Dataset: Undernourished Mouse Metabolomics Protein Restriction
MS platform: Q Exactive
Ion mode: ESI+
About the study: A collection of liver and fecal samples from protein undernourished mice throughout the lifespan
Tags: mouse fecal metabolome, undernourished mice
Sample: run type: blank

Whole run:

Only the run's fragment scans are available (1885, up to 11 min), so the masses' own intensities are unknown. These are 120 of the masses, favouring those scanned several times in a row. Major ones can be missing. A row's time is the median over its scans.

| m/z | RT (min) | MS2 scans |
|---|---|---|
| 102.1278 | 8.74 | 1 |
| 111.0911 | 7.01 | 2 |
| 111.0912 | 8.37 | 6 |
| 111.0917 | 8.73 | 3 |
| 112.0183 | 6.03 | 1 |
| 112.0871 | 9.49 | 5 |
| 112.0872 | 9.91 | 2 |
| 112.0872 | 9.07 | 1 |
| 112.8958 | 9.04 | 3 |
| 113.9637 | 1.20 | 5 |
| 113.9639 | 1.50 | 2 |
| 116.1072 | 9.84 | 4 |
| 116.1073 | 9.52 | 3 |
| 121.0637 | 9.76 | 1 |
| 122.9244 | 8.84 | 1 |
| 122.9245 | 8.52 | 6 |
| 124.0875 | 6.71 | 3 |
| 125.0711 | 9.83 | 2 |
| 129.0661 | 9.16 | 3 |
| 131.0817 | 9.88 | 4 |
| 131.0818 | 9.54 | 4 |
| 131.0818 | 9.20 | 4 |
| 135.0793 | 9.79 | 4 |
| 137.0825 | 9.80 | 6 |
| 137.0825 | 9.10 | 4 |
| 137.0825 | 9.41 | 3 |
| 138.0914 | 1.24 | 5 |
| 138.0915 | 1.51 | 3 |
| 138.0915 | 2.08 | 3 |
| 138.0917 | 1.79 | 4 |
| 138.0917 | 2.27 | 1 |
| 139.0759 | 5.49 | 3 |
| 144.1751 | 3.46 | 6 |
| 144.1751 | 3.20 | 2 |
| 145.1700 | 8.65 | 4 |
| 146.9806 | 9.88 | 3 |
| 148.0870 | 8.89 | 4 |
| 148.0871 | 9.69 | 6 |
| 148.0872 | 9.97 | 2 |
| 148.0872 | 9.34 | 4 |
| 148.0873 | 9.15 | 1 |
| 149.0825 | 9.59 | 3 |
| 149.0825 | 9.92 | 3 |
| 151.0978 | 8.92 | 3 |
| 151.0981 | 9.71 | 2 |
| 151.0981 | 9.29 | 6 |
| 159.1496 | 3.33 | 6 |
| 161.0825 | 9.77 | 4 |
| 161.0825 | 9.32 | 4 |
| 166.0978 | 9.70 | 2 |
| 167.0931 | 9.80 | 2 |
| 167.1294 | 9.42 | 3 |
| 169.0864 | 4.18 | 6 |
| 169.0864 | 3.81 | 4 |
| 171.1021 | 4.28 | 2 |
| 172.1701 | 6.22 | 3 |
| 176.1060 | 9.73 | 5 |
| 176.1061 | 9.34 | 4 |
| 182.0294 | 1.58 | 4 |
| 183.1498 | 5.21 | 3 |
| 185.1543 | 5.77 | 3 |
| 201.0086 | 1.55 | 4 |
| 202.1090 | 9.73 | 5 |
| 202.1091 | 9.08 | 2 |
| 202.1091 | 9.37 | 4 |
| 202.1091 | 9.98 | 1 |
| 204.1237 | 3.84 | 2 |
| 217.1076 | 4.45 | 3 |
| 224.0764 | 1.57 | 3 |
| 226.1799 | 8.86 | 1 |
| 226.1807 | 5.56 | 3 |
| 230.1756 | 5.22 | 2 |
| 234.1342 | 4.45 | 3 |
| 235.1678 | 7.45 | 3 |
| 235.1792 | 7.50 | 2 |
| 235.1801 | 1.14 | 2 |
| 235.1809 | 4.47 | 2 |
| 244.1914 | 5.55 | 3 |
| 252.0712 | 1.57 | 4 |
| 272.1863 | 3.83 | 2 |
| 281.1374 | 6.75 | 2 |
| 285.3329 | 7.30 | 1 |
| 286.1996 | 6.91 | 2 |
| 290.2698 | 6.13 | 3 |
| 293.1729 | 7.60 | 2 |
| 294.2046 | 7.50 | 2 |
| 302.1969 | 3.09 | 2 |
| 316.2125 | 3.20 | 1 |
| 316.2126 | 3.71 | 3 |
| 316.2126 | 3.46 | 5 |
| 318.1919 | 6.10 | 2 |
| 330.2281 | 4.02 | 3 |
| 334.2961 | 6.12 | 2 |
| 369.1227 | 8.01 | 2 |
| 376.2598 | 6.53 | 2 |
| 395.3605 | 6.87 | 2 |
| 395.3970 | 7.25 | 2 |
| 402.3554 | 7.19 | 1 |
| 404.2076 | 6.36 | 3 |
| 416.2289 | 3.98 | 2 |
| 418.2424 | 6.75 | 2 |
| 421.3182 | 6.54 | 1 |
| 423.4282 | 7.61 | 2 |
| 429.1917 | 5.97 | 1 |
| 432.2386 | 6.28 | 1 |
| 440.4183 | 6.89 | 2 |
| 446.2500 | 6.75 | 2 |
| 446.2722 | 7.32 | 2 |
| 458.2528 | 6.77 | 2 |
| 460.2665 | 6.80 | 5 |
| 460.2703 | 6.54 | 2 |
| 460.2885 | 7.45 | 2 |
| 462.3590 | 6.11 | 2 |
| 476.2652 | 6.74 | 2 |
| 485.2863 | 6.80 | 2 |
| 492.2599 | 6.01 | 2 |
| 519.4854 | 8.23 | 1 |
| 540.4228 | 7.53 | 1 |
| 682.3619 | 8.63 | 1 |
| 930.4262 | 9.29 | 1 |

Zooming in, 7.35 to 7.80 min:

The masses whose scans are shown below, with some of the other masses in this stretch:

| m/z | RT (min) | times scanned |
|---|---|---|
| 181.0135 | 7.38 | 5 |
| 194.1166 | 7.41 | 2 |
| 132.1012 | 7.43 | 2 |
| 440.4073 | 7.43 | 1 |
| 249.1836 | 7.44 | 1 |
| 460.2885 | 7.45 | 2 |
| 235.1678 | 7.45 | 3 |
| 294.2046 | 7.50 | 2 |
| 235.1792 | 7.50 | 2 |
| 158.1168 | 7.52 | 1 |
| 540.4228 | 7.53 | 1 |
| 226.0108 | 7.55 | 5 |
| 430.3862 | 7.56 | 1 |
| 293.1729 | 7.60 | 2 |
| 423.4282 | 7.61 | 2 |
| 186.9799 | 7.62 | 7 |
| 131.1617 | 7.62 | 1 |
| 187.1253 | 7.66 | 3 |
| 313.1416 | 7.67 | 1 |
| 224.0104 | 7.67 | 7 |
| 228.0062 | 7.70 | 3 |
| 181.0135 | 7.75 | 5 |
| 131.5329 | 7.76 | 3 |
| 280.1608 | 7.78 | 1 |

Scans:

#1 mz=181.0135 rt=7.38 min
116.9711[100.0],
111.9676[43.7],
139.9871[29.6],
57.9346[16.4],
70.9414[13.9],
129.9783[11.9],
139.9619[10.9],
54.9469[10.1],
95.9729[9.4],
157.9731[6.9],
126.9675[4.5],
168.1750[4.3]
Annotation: Reads as inorganic or metal-containing ion. (p = 0.80)

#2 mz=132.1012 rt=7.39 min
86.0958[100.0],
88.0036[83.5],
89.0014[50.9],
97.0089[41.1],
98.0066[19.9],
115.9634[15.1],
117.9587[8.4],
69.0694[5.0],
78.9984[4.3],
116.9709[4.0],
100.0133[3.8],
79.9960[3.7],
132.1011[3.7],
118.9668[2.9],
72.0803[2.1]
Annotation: Likely formula C6H13NO2 ([M+H]+, ion C6H14NO2+). Much of the strong signal is not assigned to this ion.

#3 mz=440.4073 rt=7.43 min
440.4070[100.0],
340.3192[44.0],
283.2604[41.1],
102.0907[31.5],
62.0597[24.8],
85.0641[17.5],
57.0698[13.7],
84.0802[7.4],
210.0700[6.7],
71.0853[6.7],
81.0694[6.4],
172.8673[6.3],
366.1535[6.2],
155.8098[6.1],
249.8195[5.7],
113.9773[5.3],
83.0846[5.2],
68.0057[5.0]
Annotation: Likely formula C27H53NO3 ([M+H]+, ion C27H54NO3+). (p = 0.94).
Assigned peaks: 440.4070 = C27H54NO3+ precursor | 340.3192 = C21H42NO2+ (C6H12O lost) | 102.0907 = C5H12NO+ | 85.0641 = C5H9O+ | 84.0802 = C5H10N+ | 83.0846 = C6H11+ | 81.0694 = C6H9+ | 71.0853 = C5H11+ | 62.0597 = C2H8NO+ | 57.0698 = C4H9+
Ranked candidates for C27H53NO3 [M+H]+: CCCCCCCCCCCCCCCC(=O)OCCN1C(C)(C)CC(O)CC1(C)C (in silico) 20% | not listed 80%

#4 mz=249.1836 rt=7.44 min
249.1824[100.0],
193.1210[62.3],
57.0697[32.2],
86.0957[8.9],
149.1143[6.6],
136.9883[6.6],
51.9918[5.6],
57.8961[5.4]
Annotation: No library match. No formula scored well. Mass differences fit C4H8 to 193.1210. Small ions: 86.0957 C5H12N+, 57.0697 C4H9+.

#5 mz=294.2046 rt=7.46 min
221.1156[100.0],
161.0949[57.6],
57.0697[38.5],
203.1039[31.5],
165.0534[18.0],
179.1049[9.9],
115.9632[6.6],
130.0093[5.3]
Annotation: The ion is C17H28NO3+. (p = 1.00). Class: Benzene and substituted derivatives.
Assigned peaks: 221.1156 = C13H17O3+ (C4H11N lost) | 165.0534 = C9H9O3+ (C8H19N lost) | 161.0949 = C11H13O+ (C6H15NO2 lost) | 57.0697 = C4H9+

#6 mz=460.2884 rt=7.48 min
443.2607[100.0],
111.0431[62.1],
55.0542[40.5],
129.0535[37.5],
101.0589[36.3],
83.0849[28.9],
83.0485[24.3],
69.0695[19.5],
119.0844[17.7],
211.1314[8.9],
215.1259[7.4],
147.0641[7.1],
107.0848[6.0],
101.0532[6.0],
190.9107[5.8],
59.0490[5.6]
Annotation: Likely formula C23H38O8 ([M+NH4]+, ion C23H42NO8+). (p = 0.94).
Assigned peaks: 443.2607 = C23H39O8+ (NH3 lost) | 211.1314 = C12H19O3+ | 147.0641 = C6H11O4+ | 129.0535 = C6H9O3+ | 119.0844 = C9H11+ | 111.0431 = C6H7O2+ | 107.0848 = C8H11+ | 101.0589 = C5H9O2+ | 83.0849 = C6H11+ | 83.0485 = C5H7O+ | 69.0695 = C5H9+ | 59.0490 = C3H7O+ | 55.0542 = C4H7+
Ranked candidates for C23H38O8 [M+NH4]+: CC1(C)COC(=O)CCCCC(=O)OCCCCCCOC(=O)CCCCC(=O)OC1 10% | CC1(C)CCOC(=O)CCCCC(=O)OCC(C)(C)COC(=O)CCCCC(=O)OC1 (in silico) 4% | not listed 86%

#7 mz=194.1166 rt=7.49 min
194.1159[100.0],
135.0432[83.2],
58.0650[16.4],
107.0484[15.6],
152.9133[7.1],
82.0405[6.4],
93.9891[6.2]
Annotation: [M]+ of C11H16NO2; a weak lead is (4-carboxyphenyl)methyl-trimethylazanium, C[N+](C)(C)Cc1ccc(C(=O)O)cc1 or something close to it. (p = 0.52).
Assigned peaks: 194.1159 = C11H16NO2+ precursor | 135.0432 = C8H7O2+ (C3H9N lost) | 107.0484 = C7H7O+ (C4H9NO lost) | 58.0650 = C3H8N+ (C8H8O2 lost)
Ranked candidates for C11H16NO2 [M]+: (4-carboxyphenyl)methyl-trimethylazanium, C[N+](C)(C)Cc1ccc(C(=O)O)cc1 34% | (3-carboxyphenyl)methyl-trimethylazanium, C[N+](C)(C)Cc1cccc(C(=O)O)c1 6% | not listed 60%

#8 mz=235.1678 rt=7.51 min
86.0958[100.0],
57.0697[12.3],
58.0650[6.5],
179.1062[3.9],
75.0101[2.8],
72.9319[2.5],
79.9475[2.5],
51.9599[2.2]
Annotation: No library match. No formula scored well. Small ions: 86.0958 C5H12N+, 58.0650 C3H8N+, 57.0697 C4H9+.

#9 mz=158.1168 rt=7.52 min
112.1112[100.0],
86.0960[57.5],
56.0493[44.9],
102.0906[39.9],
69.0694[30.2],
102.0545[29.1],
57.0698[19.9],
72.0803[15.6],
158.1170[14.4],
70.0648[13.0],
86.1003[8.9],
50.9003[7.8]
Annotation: Likely formula C8H15NO2 ([M+H]+, ion C8H16NO2+). (p = 0.85).
Assigned peaks: 158.1170 = C8H16NO2+ precursor | 112.1112 = C7H14N+ (CH2O2 lost) | 102.0906 = C5H12NO+ (C3H4O lost) | 102.0545 = C4H8NO2+ (C4H8 lost) | 86.0960 = C5H12N+ (C3H4O2 lost) | 72.0803 = C4H10N+ (C4H6O2 lost) | 70.0648 = C4H8N+ (C4H8O2 lost) | 69.0694 = C5H9+ (C3H7NO2 lost) | 57.0698 = C4H9+ (C4H7NO2 lost) | 56.0493 = C3H6N+ (C5H10O2 lost)
Ranked candidates for C8H15NO2 [M+H]+: 2-(ethenylamino)-4-methylpentanoic acid, C=CNC(CC(C)C)C(=O)O 13% | 2-methyl-4-(2-methylpropyl)-1,3-oxazolidin-5-one, CC(C)CC1NC(C)OC1=O 4% | not listed 83%

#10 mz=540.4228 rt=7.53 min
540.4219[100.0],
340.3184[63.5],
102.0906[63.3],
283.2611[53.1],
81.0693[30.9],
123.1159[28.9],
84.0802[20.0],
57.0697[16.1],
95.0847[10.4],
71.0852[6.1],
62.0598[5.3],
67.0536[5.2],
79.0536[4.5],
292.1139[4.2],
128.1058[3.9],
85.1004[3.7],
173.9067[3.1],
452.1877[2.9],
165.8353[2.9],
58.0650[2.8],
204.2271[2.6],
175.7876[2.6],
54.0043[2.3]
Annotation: Likely formula C31H57NO6 ([M+H]+, ion C31H58NO6+). (p = 0.82).
Assigned peaks: 540.4219 = C31H58NO6+ precursor | 340.3184 = C21H42NO2+ | 283.2611 = C18H35O2+ | 128.1058 = C7H14NO+ | 123.1159 = C9H15+ | 102.0906 = C5H12NO+ | 95.0847 = C7H11+ | 85.1004 = C6H13+ | 84.0802 = C5H10N+ | 81.0693 = C6H9+ | 79.0536 = C6H7+ | 71.0852 = C5H11+ | 67.0536 = C5H7+ | 62.0598 = C2H8NO+ | 58.0650 = C3H8N+ | 57.0697 = C4H9+
Ranked candidates for C31H57NO6 [M+H]+: CCCCCCCCCCCCCCCC(=O)OCCN1C(C)(C)CC(OC(=O)CCC(=O)O)CC1(C)C (in silico) 18% | not listed 82%

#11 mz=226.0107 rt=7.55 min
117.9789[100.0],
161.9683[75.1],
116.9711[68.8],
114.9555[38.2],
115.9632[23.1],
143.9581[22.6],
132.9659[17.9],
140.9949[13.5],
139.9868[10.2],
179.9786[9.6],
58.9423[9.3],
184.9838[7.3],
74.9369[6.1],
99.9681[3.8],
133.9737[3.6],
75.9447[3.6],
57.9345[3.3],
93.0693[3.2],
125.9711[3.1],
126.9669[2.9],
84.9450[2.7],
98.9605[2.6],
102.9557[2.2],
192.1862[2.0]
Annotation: Reads as inorganic or metal-containing ion. (p = 0.80)

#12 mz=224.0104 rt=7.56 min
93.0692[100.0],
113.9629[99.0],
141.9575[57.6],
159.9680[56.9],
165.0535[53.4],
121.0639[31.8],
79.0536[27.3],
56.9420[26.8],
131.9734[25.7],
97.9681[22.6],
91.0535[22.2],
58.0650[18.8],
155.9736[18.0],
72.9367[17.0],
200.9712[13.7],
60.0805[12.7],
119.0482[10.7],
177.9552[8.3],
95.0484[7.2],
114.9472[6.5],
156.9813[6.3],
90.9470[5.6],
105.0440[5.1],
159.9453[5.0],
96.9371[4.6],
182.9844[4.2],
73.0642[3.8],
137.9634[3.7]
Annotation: Reads as inorganic or metal-containing ion. (p = 0.80)

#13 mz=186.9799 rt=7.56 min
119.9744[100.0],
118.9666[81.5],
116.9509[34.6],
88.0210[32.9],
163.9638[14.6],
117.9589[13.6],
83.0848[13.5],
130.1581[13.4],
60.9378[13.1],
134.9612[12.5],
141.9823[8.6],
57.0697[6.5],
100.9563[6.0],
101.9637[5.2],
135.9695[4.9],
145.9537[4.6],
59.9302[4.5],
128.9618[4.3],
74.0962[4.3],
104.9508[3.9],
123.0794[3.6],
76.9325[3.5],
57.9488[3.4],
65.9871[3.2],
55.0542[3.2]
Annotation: Reads as inorganic or metal-containing ion. (p = 0.80)

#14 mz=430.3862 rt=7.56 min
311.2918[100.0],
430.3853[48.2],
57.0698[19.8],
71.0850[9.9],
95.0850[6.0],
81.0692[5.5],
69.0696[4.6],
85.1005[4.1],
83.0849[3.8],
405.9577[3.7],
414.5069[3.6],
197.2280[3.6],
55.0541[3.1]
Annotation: The ion is C25H52NO4+.

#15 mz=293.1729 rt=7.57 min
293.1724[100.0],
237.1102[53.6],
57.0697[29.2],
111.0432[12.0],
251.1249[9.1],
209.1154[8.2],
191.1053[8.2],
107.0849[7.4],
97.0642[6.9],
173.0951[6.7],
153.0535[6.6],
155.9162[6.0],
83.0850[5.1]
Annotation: C16H22N4, [M+Na]+: Pirogliride or an isomer (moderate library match). C1CCN(C(N=C2CCCN2C)=Nc2ccccc2)C1.
Assigned peaks: 293.1724 = C16H22N4Na+ precursor | 251.1249 = C13H16N4Na+ (C3H6 lost) | 237.1102 = C12H14N4Na+ (C4H8 lost) | 107.0849 = C8H11+ (C8H11N4Na lost) | 57.0697 = C4H9+

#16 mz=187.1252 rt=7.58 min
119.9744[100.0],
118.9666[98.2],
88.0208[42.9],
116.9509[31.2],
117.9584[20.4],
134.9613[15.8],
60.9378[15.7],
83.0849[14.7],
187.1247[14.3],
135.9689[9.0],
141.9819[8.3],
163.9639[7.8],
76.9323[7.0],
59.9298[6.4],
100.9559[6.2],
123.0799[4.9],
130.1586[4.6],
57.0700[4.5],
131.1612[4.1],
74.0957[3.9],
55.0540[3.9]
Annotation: Ion formula probably C9H19N2S+. This scan alone may not settle the call. Much of the strong signal is not assigned to this ion.

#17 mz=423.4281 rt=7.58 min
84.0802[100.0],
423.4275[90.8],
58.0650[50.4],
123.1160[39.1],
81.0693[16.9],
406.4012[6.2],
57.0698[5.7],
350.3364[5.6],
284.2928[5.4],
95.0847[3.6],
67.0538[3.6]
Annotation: [M+H]+ of C27H54N2O; probably N-(2,2,6,6-tetramethylpiperidin-4-yl)octadecanamide, CCCCCCCCCCCCCCCCCC(=O)NC1CC(C)(C)NC(C)(C)C1 or a near isomer. (p = 0.78). Class: Fatty Acyls.
Assigned peaks: 423.4275 = C27H55N2O+ precursor | 406.4012 = C27H52NO+ (NH3 lost) | 284.2928 = C18H38NO+ (C9H17N lost) | 123.1160 = C9H15+ | 84.0802 = C5H10N+ | 81.0693 = C6H9+ | 58.0650 = C3H8N+ | 57.0698 = C4H9+

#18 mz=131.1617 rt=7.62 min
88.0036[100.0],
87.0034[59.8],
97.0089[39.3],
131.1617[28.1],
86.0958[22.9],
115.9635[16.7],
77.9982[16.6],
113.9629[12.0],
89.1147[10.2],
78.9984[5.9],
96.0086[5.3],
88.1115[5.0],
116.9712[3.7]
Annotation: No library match. No formula scored well. Mass differences fit C3H6 to 89.1147.

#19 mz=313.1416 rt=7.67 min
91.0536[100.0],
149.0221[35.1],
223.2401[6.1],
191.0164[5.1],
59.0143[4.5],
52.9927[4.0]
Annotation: Ion formula probably C17H22NaO4+. (p = 0.66). Class: Benzene and substituted derivatives.
Assigned peaks: 91.0536 = C7H7+

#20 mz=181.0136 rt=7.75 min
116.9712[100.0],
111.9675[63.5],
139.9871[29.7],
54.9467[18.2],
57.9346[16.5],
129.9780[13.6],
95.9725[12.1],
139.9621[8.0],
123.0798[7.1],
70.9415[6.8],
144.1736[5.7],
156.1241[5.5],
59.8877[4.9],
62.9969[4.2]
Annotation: Reads as inorganic or metal-containing ion. (p = 0.80)

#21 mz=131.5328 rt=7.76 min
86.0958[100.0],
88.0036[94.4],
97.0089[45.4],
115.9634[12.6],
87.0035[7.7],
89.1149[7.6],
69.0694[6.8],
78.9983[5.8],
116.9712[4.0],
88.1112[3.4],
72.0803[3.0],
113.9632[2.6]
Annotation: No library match. No formula scored well.

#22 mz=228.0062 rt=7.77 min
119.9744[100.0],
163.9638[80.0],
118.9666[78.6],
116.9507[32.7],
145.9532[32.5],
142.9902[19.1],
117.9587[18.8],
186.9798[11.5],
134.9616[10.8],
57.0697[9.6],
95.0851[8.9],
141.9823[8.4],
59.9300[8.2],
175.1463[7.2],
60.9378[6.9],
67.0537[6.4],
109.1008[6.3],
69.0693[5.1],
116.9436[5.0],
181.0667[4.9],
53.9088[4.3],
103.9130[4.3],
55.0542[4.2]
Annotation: Reads as inorganic or metal-containing ion. (p = 0.80)

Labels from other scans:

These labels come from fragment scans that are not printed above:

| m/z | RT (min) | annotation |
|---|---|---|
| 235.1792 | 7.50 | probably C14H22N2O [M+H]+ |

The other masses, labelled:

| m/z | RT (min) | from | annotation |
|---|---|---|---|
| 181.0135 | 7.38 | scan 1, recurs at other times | probably an inorganic or metal-containing ion (perhaps background, or a peak's tail) |
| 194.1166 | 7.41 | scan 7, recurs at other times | tentatively (4-carboxyphenyl)methyl-trimethylazanium or an isomer, C11H16NO2 [M]+, usually a lab contaminant (perhaps background, or a peak's tail) |
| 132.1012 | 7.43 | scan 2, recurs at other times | probably C6H13NO2 [M+H]+ (the spectrum may be mixed) (perhaps background, or a peak's tail) |
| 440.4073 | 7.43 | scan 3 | probably C27H53NO3 [M+H]+ |
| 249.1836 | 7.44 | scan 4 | unknown |
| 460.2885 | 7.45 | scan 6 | probably C23H38O8 [M+NH4]+ |
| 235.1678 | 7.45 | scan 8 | unknown |
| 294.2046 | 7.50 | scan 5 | C17H28NO3+ |
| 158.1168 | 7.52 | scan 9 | probably C8H15NO2 [M+H]+ |
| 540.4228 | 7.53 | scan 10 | probably C31H57NO6 [M+H]+ |
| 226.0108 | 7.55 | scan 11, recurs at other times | probably an inorganic or metal-containing ion (perhaps background, or a peak's tail) |
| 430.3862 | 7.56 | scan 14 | probably C25H52NO4+ |
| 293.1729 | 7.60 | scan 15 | tentatively Pirogliride or an isomer, C16H22N4 [M+Na]+ |
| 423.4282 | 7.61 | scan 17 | likely N-(2,2,6,6-tetramethylpiperidin-4-yl)octadecanamide or an isomer, C27H54N2O [M+H]+, usually a lab contaminant |
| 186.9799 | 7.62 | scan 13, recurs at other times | probably an inorganic or metal-containing ion (perhaps background, or a peak's tail) |
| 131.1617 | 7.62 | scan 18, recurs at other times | unknown (perhaps background, or a peak's tail) |
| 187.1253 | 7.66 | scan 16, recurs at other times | tentatively C9H19N2S+ (the spectrum may be mixed) (perhaps background, or a peak's tail) |
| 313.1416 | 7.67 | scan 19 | tentatively C17H22NaO4+ |
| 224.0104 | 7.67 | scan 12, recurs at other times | probably an inorganic or metal-containing ion (perhaps background, or a peak's tail) |
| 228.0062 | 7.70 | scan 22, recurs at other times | probably an inorganic or metal-containing ion (perhaps background, or a peak's tail) |
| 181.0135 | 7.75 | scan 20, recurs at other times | probably an inorganic or metal-containing ion (perhaps background, or a peak's tail) |
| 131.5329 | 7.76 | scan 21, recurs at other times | unknown (perhaps background, or a peak's tail) |
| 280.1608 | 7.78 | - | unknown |